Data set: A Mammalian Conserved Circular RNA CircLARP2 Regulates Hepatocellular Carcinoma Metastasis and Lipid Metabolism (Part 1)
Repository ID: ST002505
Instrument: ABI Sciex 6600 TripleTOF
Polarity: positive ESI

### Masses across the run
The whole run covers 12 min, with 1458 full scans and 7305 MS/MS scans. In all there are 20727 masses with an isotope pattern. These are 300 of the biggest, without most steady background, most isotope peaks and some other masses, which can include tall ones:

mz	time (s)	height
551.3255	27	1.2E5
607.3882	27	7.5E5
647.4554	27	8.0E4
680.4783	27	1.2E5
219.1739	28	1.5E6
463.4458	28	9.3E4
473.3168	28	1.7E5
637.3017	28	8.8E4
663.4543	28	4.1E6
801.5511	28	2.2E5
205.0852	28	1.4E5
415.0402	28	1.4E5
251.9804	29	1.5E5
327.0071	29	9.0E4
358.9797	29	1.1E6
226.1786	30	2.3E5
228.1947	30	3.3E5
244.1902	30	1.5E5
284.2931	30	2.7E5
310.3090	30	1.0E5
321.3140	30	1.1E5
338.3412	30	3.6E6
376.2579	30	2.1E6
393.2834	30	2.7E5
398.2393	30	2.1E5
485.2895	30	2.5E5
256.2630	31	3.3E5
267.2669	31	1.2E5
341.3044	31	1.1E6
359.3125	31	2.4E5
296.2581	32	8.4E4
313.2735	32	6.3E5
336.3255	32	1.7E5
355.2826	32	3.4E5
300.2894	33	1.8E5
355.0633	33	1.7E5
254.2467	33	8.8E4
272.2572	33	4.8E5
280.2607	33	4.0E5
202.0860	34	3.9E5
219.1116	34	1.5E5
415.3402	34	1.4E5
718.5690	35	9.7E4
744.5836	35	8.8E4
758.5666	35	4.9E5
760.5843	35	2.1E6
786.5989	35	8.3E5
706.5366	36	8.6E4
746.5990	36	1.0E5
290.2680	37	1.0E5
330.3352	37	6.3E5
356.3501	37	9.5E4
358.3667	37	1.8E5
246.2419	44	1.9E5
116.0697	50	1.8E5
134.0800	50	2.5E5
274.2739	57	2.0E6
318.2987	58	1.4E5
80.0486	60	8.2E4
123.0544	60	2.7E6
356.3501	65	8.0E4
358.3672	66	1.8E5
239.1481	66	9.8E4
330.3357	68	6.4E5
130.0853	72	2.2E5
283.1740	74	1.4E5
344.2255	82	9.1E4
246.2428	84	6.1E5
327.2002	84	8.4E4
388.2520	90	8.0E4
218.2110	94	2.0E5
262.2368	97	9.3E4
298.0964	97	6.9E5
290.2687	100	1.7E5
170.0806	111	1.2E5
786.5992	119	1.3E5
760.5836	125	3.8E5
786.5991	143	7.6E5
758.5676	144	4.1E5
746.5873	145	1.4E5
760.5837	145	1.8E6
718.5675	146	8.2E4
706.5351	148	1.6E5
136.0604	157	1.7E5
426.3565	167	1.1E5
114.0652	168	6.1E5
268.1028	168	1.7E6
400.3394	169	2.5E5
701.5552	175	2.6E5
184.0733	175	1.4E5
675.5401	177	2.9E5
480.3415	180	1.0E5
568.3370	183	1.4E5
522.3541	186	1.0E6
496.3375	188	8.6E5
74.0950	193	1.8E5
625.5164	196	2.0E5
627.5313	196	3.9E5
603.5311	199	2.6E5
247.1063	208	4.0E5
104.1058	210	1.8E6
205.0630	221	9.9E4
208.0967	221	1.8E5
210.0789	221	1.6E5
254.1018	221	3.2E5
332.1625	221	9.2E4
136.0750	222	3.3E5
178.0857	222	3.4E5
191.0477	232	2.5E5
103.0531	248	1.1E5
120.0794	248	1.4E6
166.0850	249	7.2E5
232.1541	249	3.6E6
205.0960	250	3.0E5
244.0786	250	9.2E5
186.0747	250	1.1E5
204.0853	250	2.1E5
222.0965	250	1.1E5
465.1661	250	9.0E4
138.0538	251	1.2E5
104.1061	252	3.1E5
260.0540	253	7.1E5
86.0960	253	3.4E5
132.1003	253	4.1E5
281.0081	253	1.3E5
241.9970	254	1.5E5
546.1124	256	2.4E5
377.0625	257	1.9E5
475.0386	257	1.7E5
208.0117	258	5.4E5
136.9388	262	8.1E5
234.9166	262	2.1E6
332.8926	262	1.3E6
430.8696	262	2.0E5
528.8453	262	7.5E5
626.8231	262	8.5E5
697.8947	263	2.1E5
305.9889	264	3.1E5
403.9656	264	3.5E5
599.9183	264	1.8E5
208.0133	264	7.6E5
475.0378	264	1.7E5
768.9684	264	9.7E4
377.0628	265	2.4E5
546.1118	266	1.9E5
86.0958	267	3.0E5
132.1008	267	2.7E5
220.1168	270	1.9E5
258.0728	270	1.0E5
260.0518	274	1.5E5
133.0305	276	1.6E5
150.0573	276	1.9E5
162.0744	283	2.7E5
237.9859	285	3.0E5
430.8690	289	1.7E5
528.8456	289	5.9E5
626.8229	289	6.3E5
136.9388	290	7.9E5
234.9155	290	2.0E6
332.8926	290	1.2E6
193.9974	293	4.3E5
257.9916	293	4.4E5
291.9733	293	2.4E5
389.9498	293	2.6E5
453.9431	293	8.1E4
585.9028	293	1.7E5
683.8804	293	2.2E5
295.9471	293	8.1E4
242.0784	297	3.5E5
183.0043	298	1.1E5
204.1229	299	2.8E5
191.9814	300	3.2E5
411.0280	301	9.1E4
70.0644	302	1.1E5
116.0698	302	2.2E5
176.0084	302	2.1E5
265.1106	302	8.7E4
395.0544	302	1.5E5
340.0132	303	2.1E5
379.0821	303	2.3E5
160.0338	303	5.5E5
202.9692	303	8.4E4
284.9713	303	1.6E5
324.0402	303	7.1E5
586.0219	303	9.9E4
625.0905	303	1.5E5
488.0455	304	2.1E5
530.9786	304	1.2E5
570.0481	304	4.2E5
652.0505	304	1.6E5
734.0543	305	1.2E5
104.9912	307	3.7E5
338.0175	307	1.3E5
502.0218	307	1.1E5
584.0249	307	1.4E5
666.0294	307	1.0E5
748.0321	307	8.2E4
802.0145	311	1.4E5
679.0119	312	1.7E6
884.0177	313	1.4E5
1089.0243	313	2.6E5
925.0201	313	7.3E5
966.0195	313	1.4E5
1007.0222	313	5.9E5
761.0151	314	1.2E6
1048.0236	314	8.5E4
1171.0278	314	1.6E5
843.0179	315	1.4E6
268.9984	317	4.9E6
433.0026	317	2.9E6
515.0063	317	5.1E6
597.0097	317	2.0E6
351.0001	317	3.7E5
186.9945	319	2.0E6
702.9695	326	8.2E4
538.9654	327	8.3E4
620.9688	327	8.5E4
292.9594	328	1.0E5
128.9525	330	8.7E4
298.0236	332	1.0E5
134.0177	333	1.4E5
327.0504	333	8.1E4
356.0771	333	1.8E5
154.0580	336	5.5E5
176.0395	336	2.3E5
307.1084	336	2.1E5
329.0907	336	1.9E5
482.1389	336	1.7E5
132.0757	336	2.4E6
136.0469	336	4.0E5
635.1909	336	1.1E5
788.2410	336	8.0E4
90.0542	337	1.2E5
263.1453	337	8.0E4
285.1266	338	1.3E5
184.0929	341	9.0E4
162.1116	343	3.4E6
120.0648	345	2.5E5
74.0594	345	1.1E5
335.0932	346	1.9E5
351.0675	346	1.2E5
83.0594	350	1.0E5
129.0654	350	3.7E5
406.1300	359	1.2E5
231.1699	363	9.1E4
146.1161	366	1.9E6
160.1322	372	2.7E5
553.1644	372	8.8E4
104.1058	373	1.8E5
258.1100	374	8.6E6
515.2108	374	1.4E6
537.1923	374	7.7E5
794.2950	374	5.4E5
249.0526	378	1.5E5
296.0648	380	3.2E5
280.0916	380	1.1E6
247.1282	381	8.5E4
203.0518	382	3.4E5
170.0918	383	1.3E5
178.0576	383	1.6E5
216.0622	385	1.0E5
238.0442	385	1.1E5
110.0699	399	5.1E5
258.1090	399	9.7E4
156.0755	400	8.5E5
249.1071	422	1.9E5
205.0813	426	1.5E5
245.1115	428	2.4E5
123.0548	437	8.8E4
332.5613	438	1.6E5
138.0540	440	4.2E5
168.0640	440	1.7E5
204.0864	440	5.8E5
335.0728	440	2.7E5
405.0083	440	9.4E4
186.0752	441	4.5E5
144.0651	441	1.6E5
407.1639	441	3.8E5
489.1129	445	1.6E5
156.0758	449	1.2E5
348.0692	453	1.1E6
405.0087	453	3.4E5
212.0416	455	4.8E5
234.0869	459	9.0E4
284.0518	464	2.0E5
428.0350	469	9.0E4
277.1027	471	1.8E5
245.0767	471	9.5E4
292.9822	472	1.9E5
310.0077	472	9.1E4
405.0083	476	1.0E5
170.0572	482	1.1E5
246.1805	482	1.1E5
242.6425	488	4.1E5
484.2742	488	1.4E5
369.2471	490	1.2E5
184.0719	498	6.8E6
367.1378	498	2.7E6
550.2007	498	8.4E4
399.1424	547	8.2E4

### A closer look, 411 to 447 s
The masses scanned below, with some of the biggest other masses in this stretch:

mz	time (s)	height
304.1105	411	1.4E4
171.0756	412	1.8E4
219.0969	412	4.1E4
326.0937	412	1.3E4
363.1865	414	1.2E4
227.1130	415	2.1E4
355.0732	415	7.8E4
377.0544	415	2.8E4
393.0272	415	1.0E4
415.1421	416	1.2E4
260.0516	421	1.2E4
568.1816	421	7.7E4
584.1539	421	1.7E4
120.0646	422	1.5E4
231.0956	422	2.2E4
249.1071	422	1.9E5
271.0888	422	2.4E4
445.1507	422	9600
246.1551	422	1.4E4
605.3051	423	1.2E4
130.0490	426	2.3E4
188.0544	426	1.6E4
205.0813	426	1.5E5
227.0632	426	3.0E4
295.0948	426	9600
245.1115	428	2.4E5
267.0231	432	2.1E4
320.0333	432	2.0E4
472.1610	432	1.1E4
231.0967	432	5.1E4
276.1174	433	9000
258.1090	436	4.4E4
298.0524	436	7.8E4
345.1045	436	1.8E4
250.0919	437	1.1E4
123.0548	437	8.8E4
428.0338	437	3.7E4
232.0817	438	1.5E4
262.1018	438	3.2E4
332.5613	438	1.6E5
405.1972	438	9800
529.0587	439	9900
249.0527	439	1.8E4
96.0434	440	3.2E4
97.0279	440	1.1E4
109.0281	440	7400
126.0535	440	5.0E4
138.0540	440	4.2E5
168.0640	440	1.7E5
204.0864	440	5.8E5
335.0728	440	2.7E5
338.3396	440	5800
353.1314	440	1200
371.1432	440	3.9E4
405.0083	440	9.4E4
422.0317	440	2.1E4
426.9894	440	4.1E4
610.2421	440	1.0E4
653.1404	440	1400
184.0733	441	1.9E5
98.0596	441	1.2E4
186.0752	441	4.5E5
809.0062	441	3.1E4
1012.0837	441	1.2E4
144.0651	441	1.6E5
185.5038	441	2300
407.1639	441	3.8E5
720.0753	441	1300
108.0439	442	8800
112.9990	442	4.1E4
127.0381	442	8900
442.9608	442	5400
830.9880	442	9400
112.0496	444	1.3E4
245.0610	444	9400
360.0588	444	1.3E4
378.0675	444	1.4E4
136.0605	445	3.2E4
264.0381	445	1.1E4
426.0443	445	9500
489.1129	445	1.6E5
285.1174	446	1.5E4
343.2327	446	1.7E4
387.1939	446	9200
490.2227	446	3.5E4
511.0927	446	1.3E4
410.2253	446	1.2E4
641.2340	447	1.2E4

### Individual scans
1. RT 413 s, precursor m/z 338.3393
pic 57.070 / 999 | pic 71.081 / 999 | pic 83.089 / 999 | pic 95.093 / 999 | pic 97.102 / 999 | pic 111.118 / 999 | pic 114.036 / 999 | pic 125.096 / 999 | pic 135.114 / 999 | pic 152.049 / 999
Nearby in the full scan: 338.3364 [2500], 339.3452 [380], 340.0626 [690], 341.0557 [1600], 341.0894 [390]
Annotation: Tentative composition C22H44NO+. Some main peaks are unassigned, so the spectrum may be mixed.

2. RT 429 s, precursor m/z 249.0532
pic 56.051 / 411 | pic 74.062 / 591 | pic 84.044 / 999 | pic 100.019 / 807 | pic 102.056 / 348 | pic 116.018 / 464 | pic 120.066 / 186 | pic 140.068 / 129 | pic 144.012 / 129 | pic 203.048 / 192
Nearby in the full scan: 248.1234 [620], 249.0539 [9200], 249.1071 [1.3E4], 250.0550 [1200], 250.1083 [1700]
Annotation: Tentative composition C8H13N2O5S+. A better scan would help confirm this. Estimated probability 0.77. The spectrum may be mixed.
Structure candidates for C8H12N2O5S [M+H]+, most likely first:
  CC1(C(=O)O)NC(C(=O)NCC(=O)O)CS1 (in silico): 0.06
  CC(N)C(=O)C1(C(=O)O)NC(C(=O)O)CS1: 0.03
  O=C(O)CNC(=O)C1CSCC(C(=O)O)N1 (in silico): 0.03
  O=C1NC(C(=O)NC(CCO)C(=O)O)CS1: 0.03
  other: 0.85
Peaks:
  203.048 C7H11N2O3S+ loss of CH2O2
  144.012 C5H6NO2S+
  120.066 C4H10NO3+
  116.018 C4H6NOS+
  102.056 C4H8NO2+
  84.044 C4H6NO+

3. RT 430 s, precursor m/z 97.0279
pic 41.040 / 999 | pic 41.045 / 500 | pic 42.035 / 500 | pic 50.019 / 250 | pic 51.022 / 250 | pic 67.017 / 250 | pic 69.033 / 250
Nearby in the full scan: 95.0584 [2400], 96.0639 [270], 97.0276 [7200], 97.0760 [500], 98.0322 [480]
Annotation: Tentative composition C5H5O2+. May be an in-source fragment.

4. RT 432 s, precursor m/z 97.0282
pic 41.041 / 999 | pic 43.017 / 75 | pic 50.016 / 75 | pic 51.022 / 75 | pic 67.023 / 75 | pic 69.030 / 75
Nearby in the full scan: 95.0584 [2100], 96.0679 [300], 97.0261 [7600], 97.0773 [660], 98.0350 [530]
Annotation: Tentative composition C5H5O2+. May be an in-source fragment. Some main peaks are unassigned, so the spectrum may be mixed.

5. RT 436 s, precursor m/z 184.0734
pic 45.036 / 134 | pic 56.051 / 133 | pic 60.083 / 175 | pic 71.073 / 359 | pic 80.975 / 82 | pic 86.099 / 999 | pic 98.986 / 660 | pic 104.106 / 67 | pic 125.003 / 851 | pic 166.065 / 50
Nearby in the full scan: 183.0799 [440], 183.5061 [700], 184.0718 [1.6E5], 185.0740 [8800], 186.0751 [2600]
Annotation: Ion formula C5H15NO4P+; adduct and structure open. A better scan would help confirm this. Some main peaks are unassigned, so the spectrum may be mixed.

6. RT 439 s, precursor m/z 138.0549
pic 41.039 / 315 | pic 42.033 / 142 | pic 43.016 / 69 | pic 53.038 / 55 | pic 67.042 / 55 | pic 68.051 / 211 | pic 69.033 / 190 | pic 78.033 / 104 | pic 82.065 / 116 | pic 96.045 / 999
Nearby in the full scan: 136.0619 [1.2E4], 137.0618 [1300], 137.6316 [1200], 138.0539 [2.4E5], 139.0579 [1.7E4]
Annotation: Ion formula C7H8NO2+; adduct and structure open. Estimated probability 1.00.
Peaks:
  96.045 C5H6NO+ loss of C2H2O
  82.065 C5H8N+ loss of C2O2
  78.033 C5H4N+ loss of C2H4O2
  69.033 C4H5O+ loss of C3H3NO
  53.038 C4H5+ loss of C3H3NO2
  42.033 C2H4N+ loss of C5H4O2
  41.039 C3H5+ loss of C4H3NO2

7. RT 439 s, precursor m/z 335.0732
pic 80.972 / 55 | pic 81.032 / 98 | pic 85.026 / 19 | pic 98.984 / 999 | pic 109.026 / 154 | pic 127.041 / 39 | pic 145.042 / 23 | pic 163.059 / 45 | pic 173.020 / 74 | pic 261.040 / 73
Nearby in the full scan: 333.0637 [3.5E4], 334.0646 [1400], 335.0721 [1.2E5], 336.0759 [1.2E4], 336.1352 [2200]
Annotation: Likely formula C9H19O11P ([M+H]+, ion C9H20O11P+). Estimated probability 0.99.
Structure candidates for C9H19O11P [M+H]+, most likely first:
  Glycerylphosphoinositol, O=P(O)(OCC(O)CO)OC1C(O)C(O)C(O)C(O)C1O: 0.39
  O=P(O)(OCC(O)CO)OC1OC(CO)C(O)C(O)C1O: 0.04
  O=P(O)(OC(CO)CO)OC1C(O)C(O)C(O)C(O)C1O (in silico): 0.03
  other: 0.54
Peaks:
  173.020 C3H10O6P+
  163.059 C6H11O5+
  98.984 H4O4P+
  80.972 H2O3P+

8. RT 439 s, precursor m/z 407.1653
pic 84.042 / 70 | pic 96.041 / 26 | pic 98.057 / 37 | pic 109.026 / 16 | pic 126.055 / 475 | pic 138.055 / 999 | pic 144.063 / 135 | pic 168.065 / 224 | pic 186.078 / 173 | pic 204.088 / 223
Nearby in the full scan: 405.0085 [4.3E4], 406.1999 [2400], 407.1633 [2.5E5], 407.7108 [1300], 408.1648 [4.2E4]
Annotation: [M+H-H2O]+ of C16H28N2O11; best candidate, uncertain: NAGOS-2, CC(=O)NC1C(O)OC(CO)C(OC2OC(CO)C(O)C(O)C2NC(C)=O)C1O. Estimated probability 0.69.
Structure candidates for C16H28N2O11 [M+H-H2O]+, most likely first:
  NAGOS-2, CC(=O)NC1C(O)OC(CO)C(OC2OC(CO)C(O)C(O)C2NC(C)=O)C1O: 0.69
  GlcpNAc-(1->3)-GalpNAc, CC(=O)NC1C(OC2C(O)C(CO)OC(O)C2NC(C)=O)OC(CO)C(O)C1O: 0.07
  CC(=O)NC1C(O)OC(COC2OC(CO)C(O)C(O)C2NC(C)=O)C(O)C1O: 0.03
  other: 0.21
Peaks:
  168.065 C8H10NO3+
  138.055 C7H8NO2+
  126.055 C6H8NO2+

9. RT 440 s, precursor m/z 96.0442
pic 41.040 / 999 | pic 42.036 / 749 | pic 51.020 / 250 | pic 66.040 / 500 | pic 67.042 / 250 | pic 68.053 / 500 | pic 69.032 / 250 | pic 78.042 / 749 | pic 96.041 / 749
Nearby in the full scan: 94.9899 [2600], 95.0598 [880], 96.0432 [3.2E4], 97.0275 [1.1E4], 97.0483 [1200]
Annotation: Likely formula C5H5NO ([M+H]+, ion C5H6NO+).

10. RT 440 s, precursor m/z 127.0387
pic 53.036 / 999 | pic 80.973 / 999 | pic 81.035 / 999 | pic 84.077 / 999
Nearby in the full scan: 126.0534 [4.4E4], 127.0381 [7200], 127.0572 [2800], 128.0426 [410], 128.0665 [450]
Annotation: Tentative composition C6H7O3+. Some main peaks are unassigned, so the spectrum may be mixed.

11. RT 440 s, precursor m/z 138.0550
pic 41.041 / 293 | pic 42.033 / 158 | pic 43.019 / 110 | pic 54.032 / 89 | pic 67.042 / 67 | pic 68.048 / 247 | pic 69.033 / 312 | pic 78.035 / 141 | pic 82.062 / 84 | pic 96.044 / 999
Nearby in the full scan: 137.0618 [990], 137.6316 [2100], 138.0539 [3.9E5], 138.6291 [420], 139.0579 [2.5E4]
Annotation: Elutes with scan 8, whose fragments include this mass, so it may be a piece formed before the scan. From this scan alone: Ion formula C7H8NO2+; adduct and structure open. Estimated probability 1.00.
Peaks:
  96.044 C5H6NO+ loss of C2H2O
  69.033 C4H5O+ loss of C3H3NO
  68.048 C4H6N+ loss of C3H2O2
  43.019 C2H3O+ loss of C5H5NO
  42.033 C2H4N+ loss of C5H4O2

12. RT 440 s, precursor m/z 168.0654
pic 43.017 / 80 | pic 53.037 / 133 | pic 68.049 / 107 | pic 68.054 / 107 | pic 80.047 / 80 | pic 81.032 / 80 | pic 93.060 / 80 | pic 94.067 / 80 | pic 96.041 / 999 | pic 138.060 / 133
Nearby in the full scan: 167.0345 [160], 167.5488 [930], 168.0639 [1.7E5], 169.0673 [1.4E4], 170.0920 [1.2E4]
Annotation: Elutes with scan 8, which has this ion among its fragments, so it may be a piece formed before the scan. From this scan alone: Ion formula C8H10NO3+; adduct and structure open. Some main peaks are unassigned, so the spectrum may be mixed.

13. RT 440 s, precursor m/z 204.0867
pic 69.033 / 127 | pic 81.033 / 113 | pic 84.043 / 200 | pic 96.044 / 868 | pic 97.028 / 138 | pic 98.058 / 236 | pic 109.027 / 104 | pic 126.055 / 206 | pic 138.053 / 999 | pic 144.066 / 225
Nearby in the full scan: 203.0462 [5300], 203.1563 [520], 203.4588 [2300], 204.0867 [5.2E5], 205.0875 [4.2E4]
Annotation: Ion formula C8H14NO5+; adduct and structure open. Estimated probability 1.00. Class: Organooxygen compounds.
Peaks:
  144.066 C6H10NO3+ loss of C2H4O2
  126.055 C6H8NO2+ loss of C2H6O3
  109.027 C6H5O2+
  97.028 C5H5O2+
  96.044 C5H6NO+
  84.043 C4H6NO+
  81.033 C5H5O+
  69.033 C4H5O+

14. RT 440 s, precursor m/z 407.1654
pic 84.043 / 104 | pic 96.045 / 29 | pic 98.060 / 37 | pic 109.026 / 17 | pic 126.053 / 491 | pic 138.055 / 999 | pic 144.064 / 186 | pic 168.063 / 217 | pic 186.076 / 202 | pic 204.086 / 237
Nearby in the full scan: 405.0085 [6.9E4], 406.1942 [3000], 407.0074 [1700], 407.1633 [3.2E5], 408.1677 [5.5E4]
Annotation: Comes out with scan 13, and the two masses fit one molecule, C8H13NO5, as [M+H]+ there and [2M+H]+ here. Going by this scan only: [M+H-H2O]+ of C16H28N2O11; best candidate, uncertain: NAGOS-2, CC(=O)NC1C(O)OC(CO)C(OC2OC(CO)C(O)C(O)C2NC(C)=O)C1O. Estimated probability 0.69. Class: Organooxygen compounds.
Structure candidates for C16H28N2O11 [M+H-H2O]+, most likely first:
  NAGOS-2, CC(=O)NC1C(O)OC(CO)C(OC2OC(CO)C(O)C(O)C2NC(C)=O)C1O: 0.69
  GlcpNAc-(1->3)-GalpNAc, CC(=O)NC1C(OC2C(O)C(CO)OC(O)C2NC(C)=O)OC(CO)C(O)C1O: 0.07
  CC(=O)NC1C(O)OC(COC2OC(CO)C(O)C(O)C2NC(C)=O)C(O)C1O: 0.03
  other: 0.21
Peaks:
  204.086 C8H14NO5+
  186.076 C8H12NO4+
  144.064 C6H10NO3+
  138.055 C7H8NO2+
  126.053 C6H8NO2+
  84.043 C4H6NO+

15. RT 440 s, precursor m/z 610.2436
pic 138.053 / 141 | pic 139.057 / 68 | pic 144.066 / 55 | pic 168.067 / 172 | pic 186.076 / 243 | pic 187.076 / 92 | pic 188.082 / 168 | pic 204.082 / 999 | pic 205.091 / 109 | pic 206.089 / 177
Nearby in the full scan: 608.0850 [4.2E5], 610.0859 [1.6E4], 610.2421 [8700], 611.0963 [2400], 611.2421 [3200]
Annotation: Tentative composition C24H40N3O15+. The spectrum may be mixed.

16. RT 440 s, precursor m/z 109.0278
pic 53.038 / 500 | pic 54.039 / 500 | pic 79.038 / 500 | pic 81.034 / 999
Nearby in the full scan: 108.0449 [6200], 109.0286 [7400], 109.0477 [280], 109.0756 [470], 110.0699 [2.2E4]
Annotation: Appears at about the same time as scan 13, whose fragments include this mass, so it may be a piece formed before the scan. Without that clue: Tentative composition C6H5O2+. Estimated probability 0.52.
Structure candidates for C6H4O2 [M+H]+, most likely first:
  1,4-benzoquinone, O=C1C=CC(=O)C=C1: 0.35
  other: 0.65
Peaks:
  81.034 C5H5O+ loss of CO
  53.038 C4H5+ loss of C2O2

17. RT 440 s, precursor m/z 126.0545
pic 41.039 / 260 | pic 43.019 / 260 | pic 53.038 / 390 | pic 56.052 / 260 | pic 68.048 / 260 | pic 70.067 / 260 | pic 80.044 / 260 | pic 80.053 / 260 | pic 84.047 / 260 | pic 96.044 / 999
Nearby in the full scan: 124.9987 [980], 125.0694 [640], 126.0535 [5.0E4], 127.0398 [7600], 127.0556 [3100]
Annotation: Elutes with scan 8, whose fragments include this mass, so it may be a piece formed before the scan. From this scan alone: Ion formula C6H8NO2+; adduct and structure open. Estimated probability 0.92.
Peaks:
  96.044 C5H6NO+ loss of CH2O
  68.048 C4H6N+ loss of C2H2O2
  53.038 C4H5+ loss of C2H3NO2
  43.019 C2H3O+ loss of C4H5NO
  41.039 C3H5+ loss of C3H3NO2

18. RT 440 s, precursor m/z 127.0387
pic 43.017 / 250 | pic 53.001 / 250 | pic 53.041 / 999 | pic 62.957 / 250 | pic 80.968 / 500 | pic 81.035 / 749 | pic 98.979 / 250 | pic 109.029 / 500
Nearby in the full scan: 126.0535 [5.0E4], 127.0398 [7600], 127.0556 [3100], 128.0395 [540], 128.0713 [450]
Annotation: Ion formula C6H7O3+; adduct and structure open. A better scan would help confirm this. Some main peaks are unassigned, so the spectrum may be mixed.

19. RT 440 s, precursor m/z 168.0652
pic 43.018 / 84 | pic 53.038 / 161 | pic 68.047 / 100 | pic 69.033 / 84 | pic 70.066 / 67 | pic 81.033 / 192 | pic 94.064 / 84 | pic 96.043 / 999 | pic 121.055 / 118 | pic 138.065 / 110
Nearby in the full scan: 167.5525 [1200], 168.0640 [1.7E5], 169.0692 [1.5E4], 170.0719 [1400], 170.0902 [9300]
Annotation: Elutes with scan 8, which has this ion among its fragments, so it may be a piece formed before the scan. From this scan alone: Ion formula C8H10NO3+; adduct and structure open. Some main peaks are unassigned, so the spectrum may be mixed.

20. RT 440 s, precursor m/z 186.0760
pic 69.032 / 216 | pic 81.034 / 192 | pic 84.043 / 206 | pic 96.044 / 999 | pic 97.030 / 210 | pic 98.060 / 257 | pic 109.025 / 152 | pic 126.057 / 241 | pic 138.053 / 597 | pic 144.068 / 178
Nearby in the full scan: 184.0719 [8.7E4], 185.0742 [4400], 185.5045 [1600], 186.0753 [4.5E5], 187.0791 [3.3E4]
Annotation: Elutes with scan 14, which has this ion among its fragments, so it may be a piece broken off in the ion source. Going by this scan only: Likely formula C8H15NO6 ([M+H-2H2O]+, ion C8H12NO4+). Estimated probability 0.73.
Structure candidates, most likely first:
  N-acetylglucosamine, CC(=O)NC1C(O)OC(CO)C(O)C1O as [M+H-2H2O]+: 0.27
  CC(=O)NC1C2OCC(O2)C(O)C1O as [M+H-H2O]+: 0.17
  N-Acetyl-D-Mannosamine, CC(=O)NC(C=O)C(O)C(O)C(O)CO as [M+H-2H2O]+: 0.13
  CC(=O)NC1=CC(O)C(CO)OC1O as [M+H-H2O]+: 0.04
  other: 0.39
Peaks:
  98.060 C5H8NO+ loss of C3H4O3
  96.044 C5H6NO+ loss of C3H6O3
  84.043 C4H6NO+
  81.034 C5H5O+
  69.032 C4H5O+

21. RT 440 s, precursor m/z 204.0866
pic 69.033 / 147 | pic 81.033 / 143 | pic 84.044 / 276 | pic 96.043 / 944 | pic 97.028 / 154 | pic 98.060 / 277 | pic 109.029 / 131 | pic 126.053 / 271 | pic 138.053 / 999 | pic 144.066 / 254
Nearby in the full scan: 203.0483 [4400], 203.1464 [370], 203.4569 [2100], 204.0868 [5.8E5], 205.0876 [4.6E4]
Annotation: Elutes with scan 14, whose fragments include this mass, so it may be a piece broken off in the ion source. From this scan alone: Ion formula C8H14NO5+; adduct and structure open. Estimated probability 1.00.
Peaks:
  144.066 C6H10NO3+ loss of C2H4O2
  126.053 C6H8NO2+ loss of C2H6O3
  109.029 C6H5O2+
  98.060 C5H8NO+
  97.028 C5H5O2+
  84.044 C4H6NO+
  81.033 C5H5O+
  69.033 C4H5O+

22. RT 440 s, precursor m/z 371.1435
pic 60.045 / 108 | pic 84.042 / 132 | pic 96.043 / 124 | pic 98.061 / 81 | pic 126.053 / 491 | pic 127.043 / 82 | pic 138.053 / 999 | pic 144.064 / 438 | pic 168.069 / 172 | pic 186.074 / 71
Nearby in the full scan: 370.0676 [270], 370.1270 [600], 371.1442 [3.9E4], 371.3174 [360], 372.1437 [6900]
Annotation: Likely formula C16H22N2O8 ([M+H]+, ion C16H23N2O8+). Estimated probability 0.78.
Peaks:
  144.064 C6H10NO3+
  126.053 C6H8NO2+
  98.061 C5H8NO+
  60.045 C2H6NO+

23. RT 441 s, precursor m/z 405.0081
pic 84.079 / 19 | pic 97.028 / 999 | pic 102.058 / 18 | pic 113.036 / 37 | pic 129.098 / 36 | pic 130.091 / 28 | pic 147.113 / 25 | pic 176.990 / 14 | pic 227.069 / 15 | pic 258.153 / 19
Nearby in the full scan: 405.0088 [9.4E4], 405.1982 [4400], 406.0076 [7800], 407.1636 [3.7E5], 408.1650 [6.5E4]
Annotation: [M+H]+ of Uridine 5'-diphosphate (C9H14N2O12P2); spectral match. C1(n2ccc(=O)[nH]c2=O)OC(COP(=O)(O)OP(=O)(O)O)C(O)C1O.
Peaks:
  97.028 C5H5O2+

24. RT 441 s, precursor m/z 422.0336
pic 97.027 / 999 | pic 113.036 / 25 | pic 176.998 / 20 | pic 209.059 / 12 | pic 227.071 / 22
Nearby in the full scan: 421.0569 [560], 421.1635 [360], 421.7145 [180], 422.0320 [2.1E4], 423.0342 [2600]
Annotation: Elutes with scan 23, and together they fit one molecule, C9H14N2O12P2, as [M+H]+ there and [M+NH4]+ here. [M+NH4]+ of C9H14N2O12P2, probably Uridine 5'-diphosphate, O=c1ccn(C2OC(COP(=O)(O)OP(=O)(O)O)C(O)C2O)c(=O)[nH]1. Estimated probability 0.88.
Structure candidates for C9H14N2O12P2 [M+NH4]+, most likely first:
  Uridine 5'-diphosphate, O=c1ccn(C2OC(COP(=O)(O)OP(=O)(O)O)C(O)C2O)c(=O)[nH]1: 0.88
  other: 0.12

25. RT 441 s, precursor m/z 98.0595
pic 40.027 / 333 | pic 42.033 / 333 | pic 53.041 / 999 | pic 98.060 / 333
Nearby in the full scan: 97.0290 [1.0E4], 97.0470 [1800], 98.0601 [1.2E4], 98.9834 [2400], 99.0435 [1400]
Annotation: Tentative composition C5H8NO+. A better scan would help confirm this. Some main peaks are unassigned, so the spectrum may be mixed.

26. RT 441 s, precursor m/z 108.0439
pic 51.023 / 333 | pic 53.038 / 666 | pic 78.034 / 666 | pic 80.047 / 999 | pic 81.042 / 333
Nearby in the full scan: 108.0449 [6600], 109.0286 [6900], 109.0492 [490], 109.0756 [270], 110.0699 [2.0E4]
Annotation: Likely formula C6H5NO ([M+H]+, ion C6H6NO+). A better scan would help confirm this. Estimated probability 0.75.
Structure candidates for C6H5NO [M+H]+, most likely first:
  Pyridine-3-carbaldehyde, O=Cc1cccnc1: 0.33
  Pyridine-4-carbaldehyde, O=Cc1ccncc1: 0.05
  Pyridine-2-carbaldehyde, O=Cc1ccccn1: 0.03
  other: 0.59
Peaks:
  78.034 C5H4N+ loss of CH2O
  53.038 C4H5+ loss of C2HNO
  51.023 C4H3+ loss of C2H3NO

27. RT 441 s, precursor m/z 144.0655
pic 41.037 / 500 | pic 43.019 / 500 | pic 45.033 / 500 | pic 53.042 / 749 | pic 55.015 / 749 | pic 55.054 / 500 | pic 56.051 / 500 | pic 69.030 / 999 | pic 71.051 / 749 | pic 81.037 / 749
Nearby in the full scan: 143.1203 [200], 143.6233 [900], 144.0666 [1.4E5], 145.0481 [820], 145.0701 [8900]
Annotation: Appears at about the same time as scan 14, whose fragments include this mass, so it may be a piece broken off in the ion source. Going by this scan only: Low-mass fragments fit 55.054 C4H7+, 45.033 C2H5O+, 43.019 C2H3O+, 41.037 C3H5+. No formula scored well. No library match.

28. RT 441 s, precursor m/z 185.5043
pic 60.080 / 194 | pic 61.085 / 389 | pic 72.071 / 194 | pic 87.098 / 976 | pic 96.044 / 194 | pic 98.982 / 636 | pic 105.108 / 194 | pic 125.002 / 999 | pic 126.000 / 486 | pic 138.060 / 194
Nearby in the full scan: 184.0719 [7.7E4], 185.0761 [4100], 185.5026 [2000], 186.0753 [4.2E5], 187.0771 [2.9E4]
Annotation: No formula scored well. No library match. The spectrum may be mixed.

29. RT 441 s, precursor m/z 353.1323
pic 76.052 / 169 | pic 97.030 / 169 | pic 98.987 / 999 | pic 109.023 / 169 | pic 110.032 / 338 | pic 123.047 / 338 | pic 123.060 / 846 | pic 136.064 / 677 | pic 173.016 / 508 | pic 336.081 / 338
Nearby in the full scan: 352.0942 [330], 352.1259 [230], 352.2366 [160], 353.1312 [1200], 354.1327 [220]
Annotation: Tentative composition C16H21N2O7+. This ion alone may not settle the call. Some main peaks are unassigned, so the spectrum may be mixed.

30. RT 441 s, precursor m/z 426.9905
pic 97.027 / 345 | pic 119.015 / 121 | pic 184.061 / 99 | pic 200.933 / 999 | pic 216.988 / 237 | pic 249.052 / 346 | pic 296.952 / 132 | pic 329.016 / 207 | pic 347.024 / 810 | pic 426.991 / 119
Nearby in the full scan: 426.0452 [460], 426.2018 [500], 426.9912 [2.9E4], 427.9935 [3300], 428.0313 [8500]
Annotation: Comes out with scan 23, and the two masses fit one molecule, C9H14N2O12P2, as [M+H]+ there and [M+Na]+ here. Putatively Uridine 5'-diphosphate (C9H14N2O12P2, [M+Na]+): O=c1ccn(C2OC(COP(=O)(O)OP(=O)(O)O)C(O)C2O)c(=O)[nH]1.
Peaks:
  426.991 C9H14N2NaO12P2+ (precursor)
  347.024 C9H13N2NaO9P+ loss of HPO3
  329.016 C9H11N2NaO8P+ loss of H3PO4
  200.933 C2H3O7P2+
  184.061 C8H10NO4+

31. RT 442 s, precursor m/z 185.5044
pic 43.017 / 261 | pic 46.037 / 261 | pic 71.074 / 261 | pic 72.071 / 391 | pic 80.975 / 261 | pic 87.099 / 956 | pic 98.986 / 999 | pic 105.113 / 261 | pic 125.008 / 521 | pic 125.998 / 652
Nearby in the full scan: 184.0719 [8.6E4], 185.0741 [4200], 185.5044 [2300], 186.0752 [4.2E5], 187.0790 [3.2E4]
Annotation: No formula scored well. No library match. The spectrum may be mixed.

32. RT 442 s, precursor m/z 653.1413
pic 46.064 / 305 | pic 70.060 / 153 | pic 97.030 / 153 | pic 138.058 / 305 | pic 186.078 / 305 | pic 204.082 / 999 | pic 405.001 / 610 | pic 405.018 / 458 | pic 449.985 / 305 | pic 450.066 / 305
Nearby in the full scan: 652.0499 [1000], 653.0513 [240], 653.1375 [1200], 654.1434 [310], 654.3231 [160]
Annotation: Mass differences fit C8H13NO5 to 450.066. Low-mass fragments fit 46.064 C2H8N+. No formula scored well. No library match.

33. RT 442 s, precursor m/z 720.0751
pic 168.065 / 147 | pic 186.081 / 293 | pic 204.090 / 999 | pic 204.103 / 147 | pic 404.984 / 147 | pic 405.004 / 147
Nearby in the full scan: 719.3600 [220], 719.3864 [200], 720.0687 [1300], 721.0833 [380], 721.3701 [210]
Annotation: Ranked ion formulas (unconfirmed): C33H23NO16P+, score 0.25. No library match.

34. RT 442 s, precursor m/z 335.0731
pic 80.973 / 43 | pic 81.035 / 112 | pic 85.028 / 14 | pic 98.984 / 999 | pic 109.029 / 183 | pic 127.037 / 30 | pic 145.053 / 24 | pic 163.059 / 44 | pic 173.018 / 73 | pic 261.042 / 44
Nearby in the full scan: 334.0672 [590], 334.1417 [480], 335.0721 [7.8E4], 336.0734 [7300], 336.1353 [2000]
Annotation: Likely formula C9H19O11P ([M+H]+, ion C9H20O11P+). Estimated probability 1.00.
Structure candidates for C9H19O11P [M+H]+, most likely first:
  Glycerylphosphoinositol, O=P(O)(OCC(O)CO)OC1C(O)C(O)C(O)C(O)C1O: 0.39
  O=P(O)(OCC(O)CO)OC1OC(CO)C(O)C(O)C1O: 0.04
  O=P(O)(OC(CO)CO)OC1C(O)C(O)C(O)C(O)C1O (in silico): 0.03
  other: 0.54
Peaks:
  163.059 C6H11O5+
  109.029 C6H5O2+
  98.984 H4O4P+
  80.973 H2O3P+

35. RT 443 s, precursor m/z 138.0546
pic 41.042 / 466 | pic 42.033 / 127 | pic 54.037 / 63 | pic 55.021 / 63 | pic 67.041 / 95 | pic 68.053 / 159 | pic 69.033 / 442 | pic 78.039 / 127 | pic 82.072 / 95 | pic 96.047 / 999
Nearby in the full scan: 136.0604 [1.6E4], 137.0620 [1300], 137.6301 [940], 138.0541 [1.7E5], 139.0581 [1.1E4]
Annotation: Appears at about the same time as scan 8, which has this ion among its fragments, so it may be a piece formed before the scan. Without that clue: Tentative composition C7H8NO2+. May be an in-source fragment. Some main peaks are unassigned, so the spectrum may be mixed.

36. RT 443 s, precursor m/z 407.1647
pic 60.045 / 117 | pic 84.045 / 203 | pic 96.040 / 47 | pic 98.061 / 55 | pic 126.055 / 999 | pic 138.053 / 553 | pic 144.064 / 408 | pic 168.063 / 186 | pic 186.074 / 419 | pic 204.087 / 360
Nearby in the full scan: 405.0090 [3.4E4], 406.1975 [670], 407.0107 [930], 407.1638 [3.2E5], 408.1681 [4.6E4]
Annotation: Appears at about the same time as scan 13, and the two masses fit one molecule, C8H13NO5, as [M+H]+ there and [2M+H]+ here. So this ion is probably C16H27N2O10+.
Peaks:
  204.087 C8H14NO5+
  144.064 C6H10NO3+
  126.055 C6H8NO2+
  98.061 C5H8NO+
  84.045 C4H6NO+
  60.045 C2H6NO+

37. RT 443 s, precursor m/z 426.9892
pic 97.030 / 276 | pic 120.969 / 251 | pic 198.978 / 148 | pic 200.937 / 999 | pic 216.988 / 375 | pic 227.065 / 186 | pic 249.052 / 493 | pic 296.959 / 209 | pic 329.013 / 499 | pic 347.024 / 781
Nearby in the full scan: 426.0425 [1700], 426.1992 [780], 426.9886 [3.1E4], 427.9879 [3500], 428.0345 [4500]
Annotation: Comes out with scan 23, and together they fit one molecule, C9H14N2O12P2, as [M+H]+ there and [M+Na]+ here. [M+Na]+ of C9H14N2O12P2. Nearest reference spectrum Uridine 5'-diphosphate, O=c1ccn(C2OC(COP(=O)(O)OP(=O)(O)O)C(O)C2O)c(=O)[nH]1; the fit is partial, so an isomer is as likely.
Peaks:
  347.024 C9H13N2NaO9P+ loss of HPO3
  329.013 C9H11N2NaO8P+ loss of H3PO4
  120.969 C2H2O4P+

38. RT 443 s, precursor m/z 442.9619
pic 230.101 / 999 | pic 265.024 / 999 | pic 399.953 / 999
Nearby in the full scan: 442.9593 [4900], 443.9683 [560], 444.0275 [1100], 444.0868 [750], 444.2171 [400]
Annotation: Tentative composition C9H14KN2O12P2+. This ion alone may not settle the call.

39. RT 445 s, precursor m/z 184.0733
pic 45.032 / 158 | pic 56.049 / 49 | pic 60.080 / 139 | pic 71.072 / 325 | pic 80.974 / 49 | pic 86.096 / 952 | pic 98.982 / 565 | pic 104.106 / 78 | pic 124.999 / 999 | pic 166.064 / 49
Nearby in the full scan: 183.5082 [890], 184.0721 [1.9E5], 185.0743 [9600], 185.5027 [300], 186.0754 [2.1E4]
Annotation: Ion formula C5H15NO4P+; adduct and structure open. May be an in-source fragment. Estimated probability 1.00.
Peaks:
  166.064 C5H13NO3P+ loss of H2O
  124.999 C2H6O4P+ loss of C3H9N
  104.106 C5H14NO+ loss of HPO3
  86.096 C5H12N+ loss of H3PO4
  80.974 H2O3P+
  60.080 C3H10N+
  56.049 C3H6N+
  45.032 C2H5O+

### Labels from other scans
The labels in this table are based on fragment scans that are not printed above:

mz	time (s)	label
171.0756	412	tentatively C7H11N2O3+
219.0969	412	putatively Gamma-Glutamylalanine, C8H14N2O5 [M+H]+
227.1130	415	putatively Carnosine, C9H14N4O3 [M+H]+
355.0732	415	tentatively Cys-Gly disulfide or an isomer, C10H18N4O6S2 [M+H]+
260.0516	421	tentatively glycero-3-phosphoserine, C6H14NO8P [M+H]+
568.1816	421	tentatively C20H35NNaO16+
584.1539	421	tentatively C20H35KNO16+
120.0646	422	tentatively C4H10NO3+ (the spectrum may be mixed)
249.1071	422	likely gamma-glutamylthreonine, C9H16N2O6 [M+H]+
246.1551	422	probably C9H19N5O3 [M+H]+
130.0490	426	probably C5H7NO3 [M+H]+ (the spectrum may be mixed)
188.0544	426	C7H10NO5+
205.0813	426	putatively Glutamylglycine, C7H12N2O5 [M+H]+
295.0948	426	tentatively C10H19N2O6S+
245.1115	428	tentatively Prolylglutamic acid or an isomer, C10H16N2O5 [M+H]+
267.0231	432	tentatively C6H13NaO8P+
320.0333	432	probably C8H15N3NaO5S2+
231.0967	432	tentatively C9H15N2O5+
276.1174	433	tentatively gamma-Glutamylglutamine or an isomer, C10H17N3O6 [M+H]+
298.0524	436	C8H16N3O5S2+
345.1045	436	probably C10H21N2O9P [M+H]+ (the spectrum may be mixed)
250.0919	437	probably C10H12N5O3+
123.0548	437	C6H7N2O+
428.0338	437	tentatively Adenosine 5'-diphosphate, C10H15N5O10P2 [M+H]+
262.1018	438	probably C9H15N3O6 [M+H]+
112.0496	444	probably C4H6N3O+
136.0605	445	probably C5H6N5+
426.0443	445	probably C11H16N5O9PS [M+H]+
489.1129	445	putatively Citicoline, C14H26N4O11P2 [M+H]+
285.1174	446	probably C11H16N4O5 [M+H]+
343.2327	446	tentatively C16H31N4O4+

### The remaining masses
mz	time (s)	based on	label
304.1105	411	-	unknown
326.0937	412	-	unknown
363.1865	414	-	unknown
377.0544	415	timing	probably [M+Na]+ of the molecule that gives 355.0732 (tentatively Cys-Gly disulfide or an isomer)
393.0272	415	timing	probably [M+K]+ of the molecule that gives 355.0732 (tentatively Cys-Gly disulfide or an isomer)
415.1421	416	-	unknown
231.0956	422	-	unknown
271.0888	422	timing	probably [M+Na]+ of the molecule that gives 249.1071 (likely gamma-glutamylthreonine)
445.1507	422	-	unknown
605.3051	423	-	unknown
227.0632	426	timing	probably [M+Na]+ of the molecule that gives 205.0813 (putatively Glutamylglycine)
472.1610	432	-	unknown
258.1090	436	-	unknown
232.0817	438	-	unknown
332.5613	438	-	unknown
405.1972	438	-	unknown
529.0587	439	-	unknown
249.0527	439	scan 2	tentatively C8H13N2O5S+ (the spectrum may be mixed)
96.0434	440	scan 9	probably C5H5NO [M+H]+
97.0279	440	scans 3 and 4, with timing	C5H5O2+, probably an in-source fragment of the molecule that gives 405.0083 (putatively Uridine 5'-diphosphate)
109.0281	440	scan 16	tentatively C6H5O2+
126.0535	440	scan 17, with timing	C6H8NO2+, probably an in-source fragment of the molecule that gives 407.1639 (tentatively NAGOS-2)
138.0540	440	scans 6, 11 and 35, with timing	C7H8NO2+, probably an in-source fragment of the molecule that gives 407.1639 (tentatively NAGOS-2)
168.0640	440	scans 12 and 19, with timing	C8H10NO3+, probably an in-source fragment of the molecule that gives 407.1639 (tentatively NAGOS-2)
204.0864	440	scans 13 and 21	C8H14NO5+
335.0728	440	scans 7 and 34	probably C9H19O11P [M+H]+
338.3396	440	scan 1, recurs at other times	tentatively C22H44NO+ (the spectrum may be mixed) (perhaps background, or a peak's tail)
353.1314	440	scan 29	tentatively C16H21N2O7+ (the spectrum may be mixed)
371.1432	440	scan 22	probably C16H22N2O8 [M+H]+
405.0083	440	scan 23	putatively Uridine 5'-diphosphate, C9H14N2O12P2 [M+H]+
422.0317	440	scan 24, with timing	probably [M+NH4]+ of the molecule that gives 405.0083 (putatively Uridine 5'-diphosphate)
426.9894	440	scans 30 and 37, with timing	probably [M+Na]+ of the molecule that gives 405.0083 (putatively Uridine 5'-diphosphate)
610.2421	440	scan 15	tentatively C24H40N3O15+ (the spectrum may be mixed)
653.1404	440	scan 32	unknown
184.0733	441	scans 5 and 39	probably C5H15NO4P+ (the spectrum may be mixed)
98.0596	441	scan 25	tentatively C5H8NO+ (the spectrum may be mixed)
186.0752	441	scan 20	probably C8H15NO6 [M+H-2H2O]+
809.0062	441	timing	probably [2M+H]+ of the molecule that gives 405.0083 (putatively Uridine 5'-diphosphate)
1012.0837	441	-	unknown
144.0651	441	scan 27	unknown
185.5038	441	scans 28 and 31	unknown
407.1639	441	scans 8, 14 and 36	tentatively NAGOS-2, C16H28N2O11 [M+H-H2O]+
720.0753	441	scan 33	unknown
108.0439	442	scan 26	probably C6H5NO [M+H]+
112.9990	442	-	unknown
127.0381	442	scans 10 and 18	tentatively C6H7O3+ (the spectrum may be mixed)
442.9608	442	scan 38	tentatively C9H14KN2O12P2+
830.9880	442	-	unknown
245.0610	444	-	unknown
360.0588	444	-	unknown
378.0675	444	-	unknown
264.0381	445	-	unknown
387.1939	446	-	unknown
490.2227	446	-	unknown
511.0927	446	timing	probably [M+Na]+ of the molecule that gives 489.1129 (putatively Citicoline)
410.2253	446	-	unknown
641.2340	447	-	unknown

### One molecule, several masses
- At 415 s, 3 masses probably come from one molecule, tentatively Cys-Gly disulfide or an isomer (C10H18N4O6S2): 355.0732 [M+H]+, 377.0544 [M+Na]+ and 393.0272 [M+K]+.
- At 422 s, 2 masses probably come from one molecule, likely gamma-glutamylthreonine (C9H16N2O6): 249.1071 [M+H]+ and 271.0888 [M+Na]+.
- At 426 s, 2 masses probably come from one molecule, putatively Glutamylglycine (C7H12N2O5): 205.0813 [M+H]+ and 227.0632 [M+Na]+.
- At 440 s, 5 masses probably come from one molecule, putatively Uridine 5'-diphosphate (C9H14N2O12P2): 405.0083 [M+H]+, 426.9894 [M+Na]+, 422.0317 [M+NH4]+, 809.0062 [2M+H]+ and 97.0279 fragment.
- At 441 s, 4 masses probably come from one molecule, tentatively NAGOS-2 (C16H28N2O11): 407.1639 [M+H-H2O]+, 126.0535 fragment, 138.0540 fragment and 168.0640 fragment.
- At 445 s, 2 masses probably come from one molecule, putatively Citicoline (C14H26N4O11P2): 489.1129 [M+H]+ and 511.0927 [M+Na]+.